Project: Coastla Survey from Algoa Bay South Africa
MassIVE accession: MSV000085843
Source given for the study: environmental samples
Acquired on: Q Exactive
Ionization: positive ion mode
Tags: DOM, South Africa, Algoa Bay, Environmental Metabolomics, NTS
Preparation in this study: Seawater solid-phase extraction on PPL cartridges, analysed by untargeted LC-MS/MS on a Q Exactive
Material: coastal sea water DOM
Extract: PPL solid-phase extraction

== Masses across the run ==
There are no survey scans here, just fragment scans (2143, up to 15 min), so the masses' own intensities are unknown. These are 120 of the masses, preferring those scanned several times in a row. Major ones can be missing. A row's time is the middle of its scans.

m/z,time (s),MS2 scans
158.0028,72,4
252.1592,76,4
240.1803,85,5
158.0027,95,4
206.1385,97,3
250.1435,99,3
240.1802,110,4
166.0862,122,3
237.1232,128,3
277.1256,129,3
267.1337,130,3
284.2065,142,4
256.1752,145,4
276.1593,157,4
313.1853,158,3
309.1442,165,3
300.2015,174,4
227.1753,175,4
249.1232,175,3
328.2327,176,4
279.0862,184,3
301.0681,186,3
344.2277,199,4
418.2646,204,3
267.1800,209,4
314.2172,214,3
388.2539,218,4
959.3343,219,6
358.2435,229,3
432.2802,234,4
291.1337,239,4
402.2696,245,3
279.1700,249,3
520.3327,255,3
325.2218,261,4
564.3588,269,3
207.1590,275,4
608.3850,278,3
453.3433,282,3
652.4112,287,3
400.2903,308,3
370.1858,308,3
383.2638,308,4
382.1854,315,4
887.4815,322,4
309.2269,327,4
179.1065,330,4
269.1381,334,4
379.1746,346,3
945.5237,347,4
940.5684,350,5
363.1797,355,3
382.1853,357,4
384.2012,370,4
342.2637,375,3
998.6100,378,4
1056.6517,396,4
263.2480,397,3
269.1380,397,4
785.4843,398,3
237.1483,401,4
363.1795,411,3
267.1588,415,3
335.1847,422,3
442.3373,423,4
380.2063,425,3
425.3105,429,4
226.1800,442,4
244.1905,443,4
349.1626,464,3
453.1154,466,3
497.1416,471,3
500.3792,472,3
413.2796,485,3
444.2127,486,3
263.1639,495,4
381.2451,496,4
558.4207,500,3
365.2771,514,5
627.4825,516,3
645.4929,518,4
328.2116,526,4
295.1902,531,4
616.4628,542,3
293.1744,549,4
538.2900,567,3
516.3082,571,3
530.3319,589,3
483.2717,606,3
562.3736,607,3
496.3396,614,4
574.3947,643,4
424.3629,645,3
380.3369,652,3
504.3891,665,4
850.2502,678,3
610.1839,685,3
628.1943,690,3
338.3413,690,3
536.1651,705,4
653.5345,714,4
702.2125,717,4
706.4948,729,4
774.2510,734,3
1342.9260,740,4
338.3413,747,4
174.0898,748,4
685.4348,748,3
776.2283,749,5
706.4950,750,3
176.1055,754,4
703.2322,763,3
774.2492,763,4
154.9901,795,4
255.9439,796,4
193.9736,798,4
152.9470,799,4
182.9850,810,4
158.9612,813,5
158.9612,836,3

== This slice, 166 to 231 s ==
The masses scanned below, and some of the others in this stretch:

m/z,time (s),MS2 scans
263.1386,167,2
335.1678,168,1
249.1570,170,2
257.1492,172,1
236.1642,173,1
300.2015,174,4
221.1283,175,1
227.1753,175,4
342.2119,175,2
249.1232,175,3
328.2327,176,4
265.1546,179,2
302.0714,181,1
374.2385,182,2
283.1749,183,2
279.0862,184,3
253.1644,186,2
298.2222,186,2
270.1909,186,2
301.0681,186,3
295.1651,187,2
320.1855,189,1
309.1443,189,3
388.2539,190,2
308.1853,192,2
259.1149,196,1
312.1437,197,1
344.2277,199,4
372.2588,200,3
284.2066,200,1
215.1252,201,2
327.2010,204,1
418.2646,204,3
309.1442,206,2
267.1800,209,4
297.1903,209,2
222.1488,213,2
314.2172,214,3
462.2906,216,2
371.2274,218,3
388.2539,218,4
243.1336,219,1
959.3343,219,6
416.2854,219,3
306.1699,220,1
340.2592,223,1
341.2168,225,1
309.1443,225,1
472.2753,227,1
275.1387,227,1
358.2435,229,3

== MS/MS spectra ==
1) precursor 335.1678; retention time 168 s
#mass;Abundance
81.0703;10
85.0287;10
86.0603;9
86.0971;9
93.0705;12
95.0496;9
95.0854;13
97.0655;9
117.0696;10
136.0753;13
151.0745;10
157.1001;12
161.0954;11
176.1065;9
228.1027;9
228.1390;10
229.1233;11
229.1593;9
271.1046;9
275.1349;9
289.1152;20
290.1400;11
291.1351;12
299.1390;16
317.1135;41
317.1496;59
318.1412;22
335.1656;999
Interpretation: Neutral losses: NH3 to 318.1412. Low-mass fragments fit 117.0696 C9H9+, 97.0655 C6H9O+, 95.0854 C7H11+, 95.0496 C6H7O+, 93.0705 C7H9+, 86.0971 C5H12N+, 86.0603 C4H8NO+, 85.0287 C4H5O2+, 81.0703 C6H9+. Possible markers: 86.0971 (leucine or isoleucine immonium). No formula scored well. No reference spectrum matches.

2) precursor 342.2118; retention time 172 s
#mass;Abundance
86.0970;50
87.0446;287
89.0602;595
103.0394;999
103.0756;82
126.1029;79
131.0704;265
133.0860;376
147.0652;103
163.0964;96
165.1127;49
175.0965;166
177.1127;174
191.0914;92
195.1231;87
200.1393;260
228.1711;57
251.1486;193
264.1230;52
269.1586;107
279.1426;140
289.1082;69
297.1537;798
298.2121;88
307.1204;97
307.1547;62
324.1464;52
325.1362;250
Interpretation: Ion C14H32NO8+, likely [M+NH4]+ of C14H28O8; structure open. (p = 0.94).
Annotated peaks: 87.0446: C4H7O2+ | 89.0602: C4H9O2+ | 103.0394: C4H7O3+ | 103.0756: C5H11O2+ | 131.0704: C6H11O3+ | 133.0860: C6H13O3+ | 147.0652: C6H11O4+ | 163.0964: C7H15O4+ | 165.1127: C7H17O4+ | 175.0965: C8H15O4+ | 177.1127: C8H17O4+ | 195.1231: C8H19O5+ | 251.1486: C11H23O6+ (C3H9NO2 lost)

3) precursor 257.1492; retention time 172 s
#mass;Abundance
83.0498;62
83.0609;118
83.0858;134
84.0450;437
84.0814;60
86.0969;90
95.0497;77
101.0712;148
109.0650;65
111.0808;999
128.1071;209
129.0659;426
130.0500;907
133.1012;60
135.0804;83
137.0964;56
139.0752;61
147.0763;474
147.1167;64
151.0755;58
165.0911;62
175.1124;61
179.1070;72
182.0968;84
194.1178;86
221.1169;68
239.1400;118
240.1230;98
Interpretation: Ion C12H21N2O4+, likely [M+H]+ of C12H20N2O4; structure open. (p = 0.71). Likely class: Carboxylic acids and derivatives.
Possible structures for C12H20N2O4 [M+H]+ (probability): N(2)-[(2E)-3-methylhex-2-enoyl]-glutamine, CCCC(C)=CC(=O)NC(CCC(N)=O)C(=O)O (17%) | 5-amino-2-(hept-2-enoylamino)-5-oxopentanoic acid, CCCCC=CC(=O)NC(CCC(N)=O)C(=O)O (in silico) (6%) | not listed (77%)
Annotated peaks: 83.0498: C5H7O+ | 83.0609: C4H7N2+ | 83.0858: C6H11+ | 84.0450: C4H6NO+ | 84.0814: C5H10N+ | 86.0969: C5H12N+ | 95.0497: C6H7O+ | 101.0712: C4H9N2O+ | 109.0650: C7H9O+ | 111.0808: C7H11O+ | 128.1071: C7H14NO+ | 129.0659: C5H9N2O2+ | 130.0500: C5H8NO3+ | 133.1012: C10H13+ | 135.0804: C9H11O+ | 137.0964: C9H13O+ | 139.0752: C8H11O2+ | 147.0763: C5H11N2O3+ | 147.1167: C11H15+ | 151.0755: C9H11O2+ | 165.0911: C10H13O2+ (C2H8N2O2 lost) | 179.1070: C11H15O2+ (CH6N2O2 lost) | 194.1178: C11H16NO2+ (CH5NO2 lost) | 239.1400: C12H19N2O3+ (H2O lost) | 240.1230: C12H18NO4+ (NH3 lost)

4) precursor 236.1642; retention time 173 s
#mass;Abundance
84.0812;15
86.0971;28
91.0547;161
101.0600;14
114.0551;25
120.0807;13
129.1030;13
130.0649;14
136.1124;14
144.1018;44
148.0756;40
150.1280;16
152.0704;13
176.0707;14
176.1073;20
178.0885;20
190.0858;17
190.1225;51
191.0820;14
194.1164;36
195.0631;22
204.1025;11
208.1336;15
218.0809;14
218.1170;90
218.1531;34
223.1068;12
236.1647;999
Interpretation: Ion formula C14H22NO2+; adduct and structure open. (p = 1.00).
Possible structures for C14H21NO2 [M+H]+ (probability): 5-(1-phenylpropan-2-ylamino)pentanoic acid, CC(Cc1ccccc1)NCCCCC(=O)O (15%) | 3-methyl-2-(1-phenylpropan-2-ylamino)butanoic acid, CC(Cc1ccccc1)NC(C(=O)O)C(C)C (4%) | not listed (81%)
Annotated peaks: 84.0812: C5H10N+ | 86.0971: C5H12N+ | 91.0547: C7H7+ | 101.0600: C5H9O2+ | 114.0551: C5H8NO2+ | 120.0807: C8H10N+ | 136.1124: C9H14N+ | 144.1018: C7H14NO2+ (C7H8 lost) | 148.0756: C9H10NO+ (C5H12O lost) | 150.1280: C10H16N+ (C4H6O2 lost) | 152.0704: C8H10NO2+ (C6H12 lost) | 176.1073: C11H14NO+ (C3H8O lost) | 190.1225: C12H16NO+ (C2H6O lost) | 208.1336: C12H18NO2+ (C2H4 lost) | 236.1647: C14H22NO2+ precursor

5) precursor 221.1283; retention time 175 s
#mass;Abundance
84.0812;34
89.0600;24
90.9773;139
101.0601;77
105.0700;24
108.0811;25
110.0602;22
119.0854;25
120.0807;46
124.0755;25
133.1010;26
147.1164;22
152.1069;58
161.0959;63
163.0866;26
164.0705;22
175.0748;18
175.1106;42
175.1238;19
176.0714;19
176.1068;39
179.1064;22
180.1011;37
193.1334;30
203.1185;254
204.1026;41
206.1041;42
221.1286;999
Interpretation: Ion formula C12H17N2O2+; adduct and structure open. (p = 0.96).
Annotated peaks: 84.0812: C5H10N+ | 101.0601: C5H9O2+ | 105.0700: C8H9+ | 108.0811: C7H10N+ | 110.0602: C6H8NO+ | 119.0854: C9H11+ | 120.0807: C8H10N+ | 124.0755: C7H10NO+ (C5H7NO lost) | 133.1010: C10H13+ (C2H4N2O2 lost) | 147.1164: C11H15+ (CH2N2O2 lost) | 152.1069: C9H14NO+ (C3H3NO lost) | 161.0959: C11H13O+ (CH4N2O lost) | 163.0866: C9H11N2O+ (C3H6O lost) | 164.0705: C9H10NO2+ (C3H7N lost) | 175.0748: C11H11O2+ (CH6N2 lost) | 175.1238: C11H15N2+ (CH2O2 lost) | 176.0714: C10H10NO2+ (C2H7N lost) | 176.1068: C11H14NO+ (CH3NO lost) | 179.1064: C11H15O2+ (CH2N2 lost) | 193.1334: C11H17N2O+ (CO lost) | 203.1185: C12H15N2O+ (H2O lost) | 204.1026: C12H14NO2+ (NH3 lost) | 221.1286: C12H17N2O2+ precursor

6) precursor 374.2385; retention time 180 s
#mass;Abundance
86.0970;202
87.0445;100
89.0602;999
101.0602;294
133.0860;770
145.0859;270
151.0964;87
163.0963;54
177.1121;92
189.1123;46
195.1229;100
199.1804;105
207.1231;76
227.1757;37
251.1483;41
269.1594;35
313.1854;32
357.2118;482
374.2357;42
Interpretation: Ion formula C15H36NO9+; adduct and structure open. (p = 1.00). Likely class: Glycerolipids.
Annotated peaks: 87.0445: C4H7O2+ | 89.0602: C4H9O2+ | 101.0602: C5H9O2+ | 133.0860: C6H13O3+ | 145.0859: C7H13O3+ | 151.0964: C6H15O4+ | 163.0963: C7H15O4+ | 177.1121: C8H17O4+ | 189.1123: C9H17O4+ | 195.1229: C8H19O5+ | 357.2118: C15H33O9+ (NH3 lost) | 374.2357: C15H36NO9+ precursor

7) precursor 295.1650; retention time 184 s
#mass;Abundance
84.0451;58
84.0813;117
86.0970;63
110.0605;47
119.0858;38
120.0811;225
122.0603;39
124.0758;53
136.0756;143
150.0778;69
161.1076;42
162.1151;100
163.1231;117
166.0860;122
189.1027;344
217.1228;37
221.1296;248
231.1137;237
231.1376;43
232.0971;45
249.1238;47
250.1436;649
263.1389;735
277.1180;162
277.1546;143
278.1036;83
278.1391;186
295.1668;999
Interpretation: Ion C15H23N2O4+, likely [M+H]+ of C15H22N2O4; structure open. (p = 0.75). Likely class: Carboxylic acids and derivatives.
Annotated peaks: 84.0451: C4H6NO+ | 84.0813: C5H10N+ | 86.0970: C5H12N+ | 110.0605: C6H8NO+ | 119.0858: C9H11+ | 120.0811: C8H10N+ | 122.0603: C7H8NO+ | 124.0758: C7H10NO+ | 136.0756: C8H10NO+ | 161.1076: C10H13N2+ | 162.1151: C10H14N2+• | 163.1231: C10H15N2+ | 166.0860: C9H12NO2+ | 189.1027: C11H13N2O+ | 217.1228: C14H17O2+ (CH6N2O2 lost) | 221.1296: C12H17N2O2+ (C3H6O2 lost) | 231.1137: C13H15N2O2+ | 232.0971: C13H14NO3+ | 249.1238: C13H17N2O3+ (C2H6O lost) | 250.1436: C14H20NO3+ (CH3NO lost) | 263.1389: C14H19N2O3+ (CH4O lost) | 277.1546: C15H21N2O3+ (H2O lost) | 278.1391: C15H20NO4+ (NH3 lost) | 295.1668: C15H23N2O4+ precursor

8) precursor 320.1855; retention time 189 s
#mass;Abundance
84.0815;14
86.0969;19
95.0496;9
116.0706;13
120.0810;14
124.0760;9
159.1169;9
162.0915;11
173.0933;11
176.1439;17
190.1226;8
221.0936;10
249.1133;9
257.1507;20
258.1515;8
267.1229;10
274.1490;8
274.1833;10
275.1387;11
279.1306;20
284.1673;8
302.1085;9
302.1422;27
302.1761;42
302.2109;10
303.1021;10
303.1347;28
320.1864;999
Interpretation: Ion formula C18H26NO4+; adduct and structure open. (p = 0.94).
Possible structures for C18H25NO4 [M+H]+ (probability): CC1=CC(C2CCC3N2CCCCC32CC(C)C(=O)O2)OC1=O (14%) | not listed (86%)
Annotated peaks: 84.0815: C5H10N+ | 86.0969: C5H12N+ | 95.0496: C6H7O+ | 116.0706: C5H10NO2+ | 120.0810: C8H10N+ | 124.0760: C7H10NO+ | 159.1169: C12H15+ | 162.0915: C10H12NO+ | 176.1439: C12H18N+ | 190.1226: C12H16NO+ | 249.1133: C14H17O4+ (C4H9N lost) | 302.1761: C18H24NO3+ (H2O lost) | 320.1864: C18H26NO4+ precursor

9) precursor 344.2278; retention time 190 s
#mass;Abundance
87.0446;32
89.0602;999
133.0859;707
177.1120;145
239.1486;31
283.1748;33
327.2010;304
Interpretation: Best structure, with high confidence: heptaethylene glycol, OCCOCCOCCOCCOCCOCCOCCO (C14H30O8, [M+NH4]+). (p = 0.96). Likely class: Organooxygen compounds.
Possible structures for C14H30O8 [M+NH4]+ (probability): heptaethylene glycol, OCCOCCOCCOCCOCCOCCOCCO (96%) | not listed (4%)
Annotated peaks: 89.0602: C4H9O2+ from *CCOCCO | 133.0859: C6H13O3+ from *CCOCCOCCO | 177.1120: C8H17O4+ from *CCOCCOCCOCCO | 327.2010: C14H31O8+ (NH3 lost)

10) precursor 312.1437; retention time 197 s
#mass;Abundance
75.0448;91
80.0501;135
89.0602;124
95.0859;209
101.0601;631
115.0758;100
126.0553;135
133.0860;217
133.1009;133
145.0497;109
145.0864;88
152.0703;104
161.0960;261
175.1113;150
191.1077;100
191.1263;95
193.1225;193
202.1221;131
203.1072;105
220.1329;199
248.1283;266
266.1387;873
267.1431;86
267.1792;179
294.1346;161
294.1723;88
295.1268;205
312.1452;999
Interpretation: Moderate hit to 3-Pyrrolidineacetic acid, 2-carboxy-4-[(1Z,3E,5R)-5-carboxy-1-methyl-1,3-hexadien-1-yl]-, (2S,3S,4S)-, CC(=CC=CC(C)C(=O)O)C1CNC(C(=O)O)C1CC(=O)O; C15H21NO6 as [M+H]+. The formula is firmer than the structure. Compound class: Carboxylic acids and derivatives.
Annotated peaks: 80.0501: C5H6N+ | 95.0859: C7H11+ | 126.0553: C6H8NO2+ | 133.1009: C10H13+ | 152.0703: C8H10NO2+ | 161.0960: C11H13O+ | 175.1113: C12H15O+ | 191.1077: C12H15O2+ | 193.1225: C12H17O2+ | 203.1072: C13H15O2+ | 220.1329: C13H18NO2+ (C2H4O4 lost) | 248.1283: C14H18NO3+ (CH2O2 + H2O lost) | 266.1387: C14H20NO4+ (CH2O2 lost) | 294.1346: C15H20NO5+ (H2O lost) | 312.1452: C15H22NO6+ precursor

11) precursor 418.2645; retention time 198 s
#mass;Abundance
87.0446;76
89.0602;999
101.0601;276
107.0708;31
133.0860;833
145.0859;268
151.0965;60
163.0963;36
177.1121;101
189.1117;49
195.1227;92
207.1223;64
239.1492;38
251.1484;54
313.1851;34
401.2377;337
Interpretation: Ion C17H40NO10+, likely [M+NH4]+ of C17H36O10; structure open. (p = 1.00). Likely class: Glycerolipids.
Possible structures for C17H36O10 [M+NH4]+ (probability): OCCOCCOCCOCCOCCOCC(O)COCCOCCO (in silico) (8%) | OCCOCCOCCOCCOCC(O)COCCOCCOCCO (in silico) (7%) | not listed (85%)
Annotated peaks: 87.0446: C4H7O2+ | 89.0602: C4H9O2+ | 101.0601: C5H9O2+ | 133.0860: C6H13O3+ | 145.0859: C7H13O3+ | 151.0965: C6H15O4+ | 177.1121: C8H17O4+ | 189.1117: C9H17O4+ | 195.1227: C8H19O5+ | 207.1223: C9H19O5+ | 401.2377: C17H37O10+ (NH3 lost)

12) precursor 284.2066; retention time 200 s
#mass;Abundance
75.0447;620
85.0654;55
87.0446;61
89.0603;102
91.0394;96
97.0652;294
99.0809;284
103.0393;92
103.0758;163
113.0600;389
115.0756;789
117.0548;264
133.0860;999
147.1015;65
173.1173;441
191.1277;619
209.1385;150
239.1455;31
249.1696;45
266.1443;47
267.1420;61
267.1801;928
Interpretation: Ion C12H30NO6+, likely [M+NH4]+ of C12H26O6; structure open. (p = 0.99).
Possible structures for C12H26O6 [M+NH4]+ (probability): 3-[2,3-bis(3-hydroxypropoxy)propoxy]propan-1-ol, OCCCOCC(COCCCO)OCCCO (23%) | 1-[2,3-bis(2-hydroxypropoxy)propoxy]propan-2-ol, CC(O)COCC(COCC(C)O)OCC(C)O (10%) | not listed (67%)
Annotated peaks: 75.0447: C3H7O2+ | 85.0654: C5H9O+ | 87.0446: C4H7O2+ | 89.0603: C4H9O2+ | 91.0394: C3H7O3+ | 97.0652: C6H9O+ | 99.0809: C6H11O+ | 103.0393: C4H7O3+ | 103.0758: C5H11O2+ | 113.0600: C6H9O2+ | 115.0756: C6H11O2+ | 117.0548: C5H9O3+ | 133.0860: C6H13O3+ | 147.1015: C7H15O3+ | 173.1173: C9H17O3+ | 191.1277: C9H19O4+ | 209.1385: C9H21O5+ (C3H9NO lost) | 249.1696: C12H25O5+ (H2O + NH3 lost) | 267.1801: C12H27O6+ (NH3 lost)

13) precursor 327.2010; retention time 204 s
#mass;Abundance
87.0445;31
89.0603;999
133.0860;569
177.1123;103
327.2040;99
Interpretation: This mass peaks at the same time as that of scan 9, and together they fit one molecule, C14H30O8, as [M+NH4]+ there and [M+H]+ here. The ion is then C14H31O8+.
Annotated peaks: 89.0603: C4H9O2+ | 133.0860: C6H13O3+ | 177.1123: C8H17O4+ | 327.2040: C14H31O8+ precursor

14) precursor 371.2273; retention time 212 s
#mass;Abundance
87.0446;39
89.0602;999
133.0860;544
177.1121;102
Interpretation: Ion formula C16H35O9+; adduct and structure open. (p = 0.99). Likely class: Organooxygen compounds.
Annotated peaks: 89.0602: C4H9O2+ | 133.0860: C6H13O3+ | 177.1121: C8H17O4+

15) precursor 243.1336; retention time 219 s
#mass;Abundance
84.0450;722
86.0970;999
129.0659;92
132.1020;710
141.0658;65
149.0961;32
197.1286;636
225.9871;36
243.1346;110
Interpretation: Level 3: related to the [M+H]+ ion of Pyroglutamylvaline, CC(C)C(NC(=O)C1CCC(=O)N1)C(=O)O, with +CH2 (+14.0157 Da). (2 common, 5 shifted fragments) That gives C11H18N2O4 ([M+H]+). The formula is firmer than the structure.
Annotated peaks: 84.0450: C4H6NO+ | 86.0970: C5H12N+ | 129.0659: C5H9N2O2+ | 132.1020: C6H14NO2+ | 197.1286: C10H17N2O2+ (CH2O2 lost) | 243.1346: C11H19N2O4+ precursor

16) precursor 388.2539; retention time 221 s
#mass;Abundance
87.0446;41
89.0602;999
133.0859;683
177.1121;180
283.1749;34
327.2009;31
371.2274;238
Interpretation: Best structure, with high confidence: Octaethylene glycol, OCCOCCOCCOCCOCCOCCOCCOCCO (C16H34O9, [M+NH4]+). (p = 0.91). Likely class: Organooxygen compounds.
Possible structures for C16H34O9 [M+NH4]+ (probability): Octaethylene glycol, OCCOCCOCCOCCOCCOCCOCCOCCO (91%) | not listed (9%)
Annotated peaks: 87.0446: C4H7O2+ | 89.0602: C4H9O2+ from *CCOCCO | 133.0859: C6H13O3+ from *CCOCCOCCO | 177.1121: C8H17O4+ from *CCOCCOCCOCCO | 371.2274: C16H35O9+ (NH3 lost)

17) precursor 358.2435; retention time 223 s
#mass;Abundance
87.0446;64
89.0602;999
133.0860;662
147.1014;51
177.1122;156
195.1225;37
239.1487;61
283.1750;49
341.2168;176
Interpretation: Ion C15H36NO8+, likely [M+NH4]+ of C15H32O8; structure open. (p = 1.00).
Annotated peaks: 87.0446: C4H7O2+ | 89.0602: C4H9O2+ | 133.0860: C6H13O3+ | 147.1014: C7H15O3+ | 177.1122: C8H17O4+ | 239.1487: C10H23O6+ | 283.1750: C12H27O7+ (C3H9NO lost) | 341.2168: C15H33O8+ (NH3 lost)

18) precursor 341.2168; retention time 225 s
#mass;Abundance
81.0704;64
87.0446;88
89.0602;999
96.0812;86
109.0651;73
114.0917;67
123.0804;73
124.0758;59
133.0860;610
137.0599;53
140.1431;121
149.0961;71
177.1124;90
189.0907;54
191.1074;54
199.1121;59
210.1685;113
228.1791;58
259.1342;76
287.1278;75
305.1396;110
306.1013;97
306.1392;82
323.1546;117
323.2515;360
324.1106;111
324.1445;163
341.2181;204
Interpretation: Appears at about the same time as scan 17, and the two masses fit one molecule, C15H32O8, as [M+NH4]+ there and [M+H]+ here. That would make the ion C15H33O8+.
Possible structures for C15H32O8 [M+H]+ (probability): COCCOCCOCCOCCOCCOCCOCCO (14%) | not listed (86%)
Annotated peaks: 81.0704: C6H9+ | 87.0446: C4H7O2+ | 89.0602: C4H9O2+ | 109.0651: C7H9O+ | 123.0804: C8H11O+ | 133.0860: C6H13O3+ | 137.0599: C8H9O2+ | 149.0961: C10H13O+ | 177.1124: C8H17O4+ | 341.2181: C15H33O8+ precursor

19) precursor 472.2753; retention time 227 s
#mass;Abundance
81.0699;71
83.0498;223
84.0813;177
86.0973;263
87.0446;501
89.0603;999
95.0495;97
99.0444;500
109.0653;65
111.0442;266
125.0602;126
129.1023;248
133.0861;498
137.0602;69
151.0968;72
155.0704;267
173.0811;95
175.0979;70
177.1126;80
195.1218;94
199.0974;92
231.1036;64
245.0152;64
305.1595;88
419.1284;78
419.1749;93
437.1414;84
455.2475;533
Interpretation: Ion formula C20H42NO11+; adduct and structure open. (p = 0.97).
Annotated peaks: 81.0699: C6H9+ | 83.0498: C5H7O+ | 87.0446: C4H7O2+ | 89.0603: C4H9O2+ | 95.0495: C6H7O+ | 99.0444: C5H7O2+ | 109.0653: C7H9O+ | 111.0442: C6H7O2+ | 125.0602: C7H9O2+ | 133.0861: C6H13O3+ | 137.0602: C8H9O2+ | 151.0968: C6H15O4+ | 155.0704: C8H11O3+ | 173.0811: C8H13O4+ | 175.0979: C8H15O4+ | 177.1126: C8H17O4+ | 199.0974: C10H15O4+

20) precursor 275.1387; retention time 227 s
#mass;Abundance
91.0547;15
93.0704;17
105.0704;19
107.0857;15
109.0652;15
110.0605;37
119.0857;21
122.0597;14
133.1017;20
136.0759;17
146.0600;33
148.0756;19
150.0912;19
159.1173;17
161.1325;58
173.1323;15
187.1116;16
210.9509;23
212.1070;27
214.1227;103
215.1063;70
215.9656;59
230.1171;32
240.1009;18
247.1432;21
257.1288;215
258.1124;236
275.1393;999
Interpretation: Ion formula C15H19N2O3+; adduct and structure open. (p = 0.99).
Annotated peaks: 91.0547: C7H7+ | 93.0704: C7H9+ | 105.0704: C8H9+ | 107.0857: C8H11+ | 109.0652: C7H9O+ | 110.0605: C6H8NO+ | 119.0857: C9H11+ | 122.0597: C7H8NO+ | 133.1017: C10H13+ | 136.0759: C8H10NO+ | 146.0600: C9H8NO+ | 148.0756: C9H10NO+ | 150.0912: C9H12NO+ | 159.1173: C12H15+ | 161.1325: C12H17+ | 173.1323: C13H17+ | 187.1116: C13H15O+ (C2H4N2O2 lost) | 212.1070: C14H14NO+ (CH5NO2 lost) | 214.1227: C14H16NO+ (CH3NO2 lost) | 215.1063: C14H15O2+ (CH4N2O lost) | 257.1288: C15H17N2O2+ (H2O lost) | 258.1124: C15H16NO3+ (NH3 lost) | 275.1393: C15H19N2O3+ precursor

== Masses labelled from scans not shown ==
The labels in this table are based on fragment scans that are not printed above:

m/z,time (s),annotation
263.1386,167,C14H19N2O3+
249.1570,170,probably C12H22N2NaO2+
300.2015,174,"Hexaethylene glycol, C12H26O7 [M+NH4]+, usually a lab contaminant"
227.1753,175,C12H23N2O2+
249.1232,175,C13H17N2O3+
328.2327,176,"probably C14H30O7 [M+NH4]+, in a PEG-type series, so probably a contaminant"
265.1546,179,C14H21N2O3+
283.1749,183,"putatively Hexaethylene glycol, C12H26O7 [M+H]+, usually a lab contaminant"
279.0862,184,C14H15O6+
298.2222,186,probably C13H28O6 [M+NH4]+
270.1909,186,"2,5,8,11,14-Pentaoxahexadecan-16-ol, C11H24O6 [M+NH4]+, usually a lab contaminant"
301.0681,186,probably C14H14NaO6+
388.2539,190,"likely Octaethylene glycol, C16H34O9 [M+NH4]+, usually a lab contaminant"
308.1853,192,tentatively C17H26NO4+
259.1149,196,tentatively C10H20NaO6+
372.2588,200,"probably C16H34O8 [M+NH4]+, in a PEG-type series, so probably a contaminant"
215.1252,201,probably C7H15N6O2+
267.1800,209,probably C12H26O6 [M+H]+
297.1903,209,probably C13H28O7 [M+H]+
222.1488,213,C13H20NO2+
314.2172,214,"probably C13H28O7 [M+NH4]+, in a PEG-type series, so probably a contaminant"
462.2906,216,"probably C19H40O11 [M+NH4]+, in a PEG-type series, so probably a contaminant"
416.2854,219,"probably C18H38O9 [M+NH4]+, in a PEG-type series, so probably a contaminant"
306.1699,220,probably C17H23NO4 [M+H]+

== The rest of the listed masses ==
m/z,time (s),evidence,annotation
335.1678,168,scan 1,unknown
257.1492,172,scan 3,probably C12H20N2O4 [M+H]+
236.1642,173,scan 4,C14H22NO2+
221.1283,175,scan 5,C12H17N2O2+
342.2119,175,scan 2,probably C14H28O8 [M+NH4]+
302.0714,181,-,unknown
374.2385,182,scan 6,"C15H36NO9+, in a PEG-type series, so probably a contaminant"
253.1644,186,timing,"probably [M+H]+ of the molecule that gives 270.1909 (2,5,8,11,14-Pentaoxahexadecan-16-ol), usually a lab contaminant"
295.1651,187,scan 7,probably C15H22N2O4 [M+H]+
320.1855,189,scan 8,C18H26NO4+
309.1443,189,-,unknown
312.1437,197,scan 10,"tentatively 3-Pyrrolidineacetic acid, 2-carboxy-4-[(1Z,3E,5R)-5-carboxy-1-methyl-1,3-hexadien-1-yl]-, (2S,3S,4S)- or an isomer, C15H21NO6 [M+H]+"
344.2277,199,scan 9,"heptaethylene glycol, C14H30O8 [M+NH4]+, usually a lab contaminant"
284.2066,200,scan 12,"probably C12H26O6 [M+NH4]+, in a PEG-type series, so probably a contaminant"
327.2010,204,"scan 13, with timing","probably [M+H]+ of the molecule that gives 344.2277 (heptaethylene glycol), usually a lab contaminant"
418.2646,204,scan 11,"probably C17H36O10 [M+NH4]+, in a PEG-type series, so probably a contaminant"
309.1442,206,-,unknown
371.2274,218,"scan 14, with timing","probably [M+H]+ of the molecule that gives 388.2539 (Octaethylene glycol), usually a lab contaminant"
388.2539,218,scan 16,"Octaethylene glycol, C16H34O9 [M+NH4]+, usually a lab contaminant"
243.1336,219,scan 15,probably C11H18N2O4 [M+H]+
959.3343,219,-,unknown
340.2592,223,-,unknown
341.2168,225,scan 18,probably C15H32O8 [M+H]+
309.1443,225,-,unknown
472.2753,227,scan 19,C20H42NO11+
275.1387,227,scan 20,C15H19N2O3+
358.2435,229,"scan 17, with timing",probably [M+NH4]+ of the molecule that gives 341.2168 (C15H32O8)

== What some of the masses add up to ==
- At 186 s, 2 masses probably come from one molecule, 2,5,8,11,14-Pentaoxahexadecan-16-ol (C11H24O6), usually a lab contaminant: 270.1909 [M+NH4]+ and 253.1644 [M+H]+.
- At 199 s, 2 masses probably come from one molecule, heptaethylene glycol (C14H30O8), usually a lab contaminant: 344.2277 [M+NH4]+ and 327.2010 [M+H]+.
- At 218 s, 2 masses probably come from one molecule, Octaethylene glycol (C16H34O9), usually a lab contaminant: 388.2539 [M+NH4]+ and 371.2274 [M+H]+.
- At 225 s, 2 masses probably come from one molecule, C15H32O8: 341.2168 [M+H]+ and 358.2435 [M+NH4]+.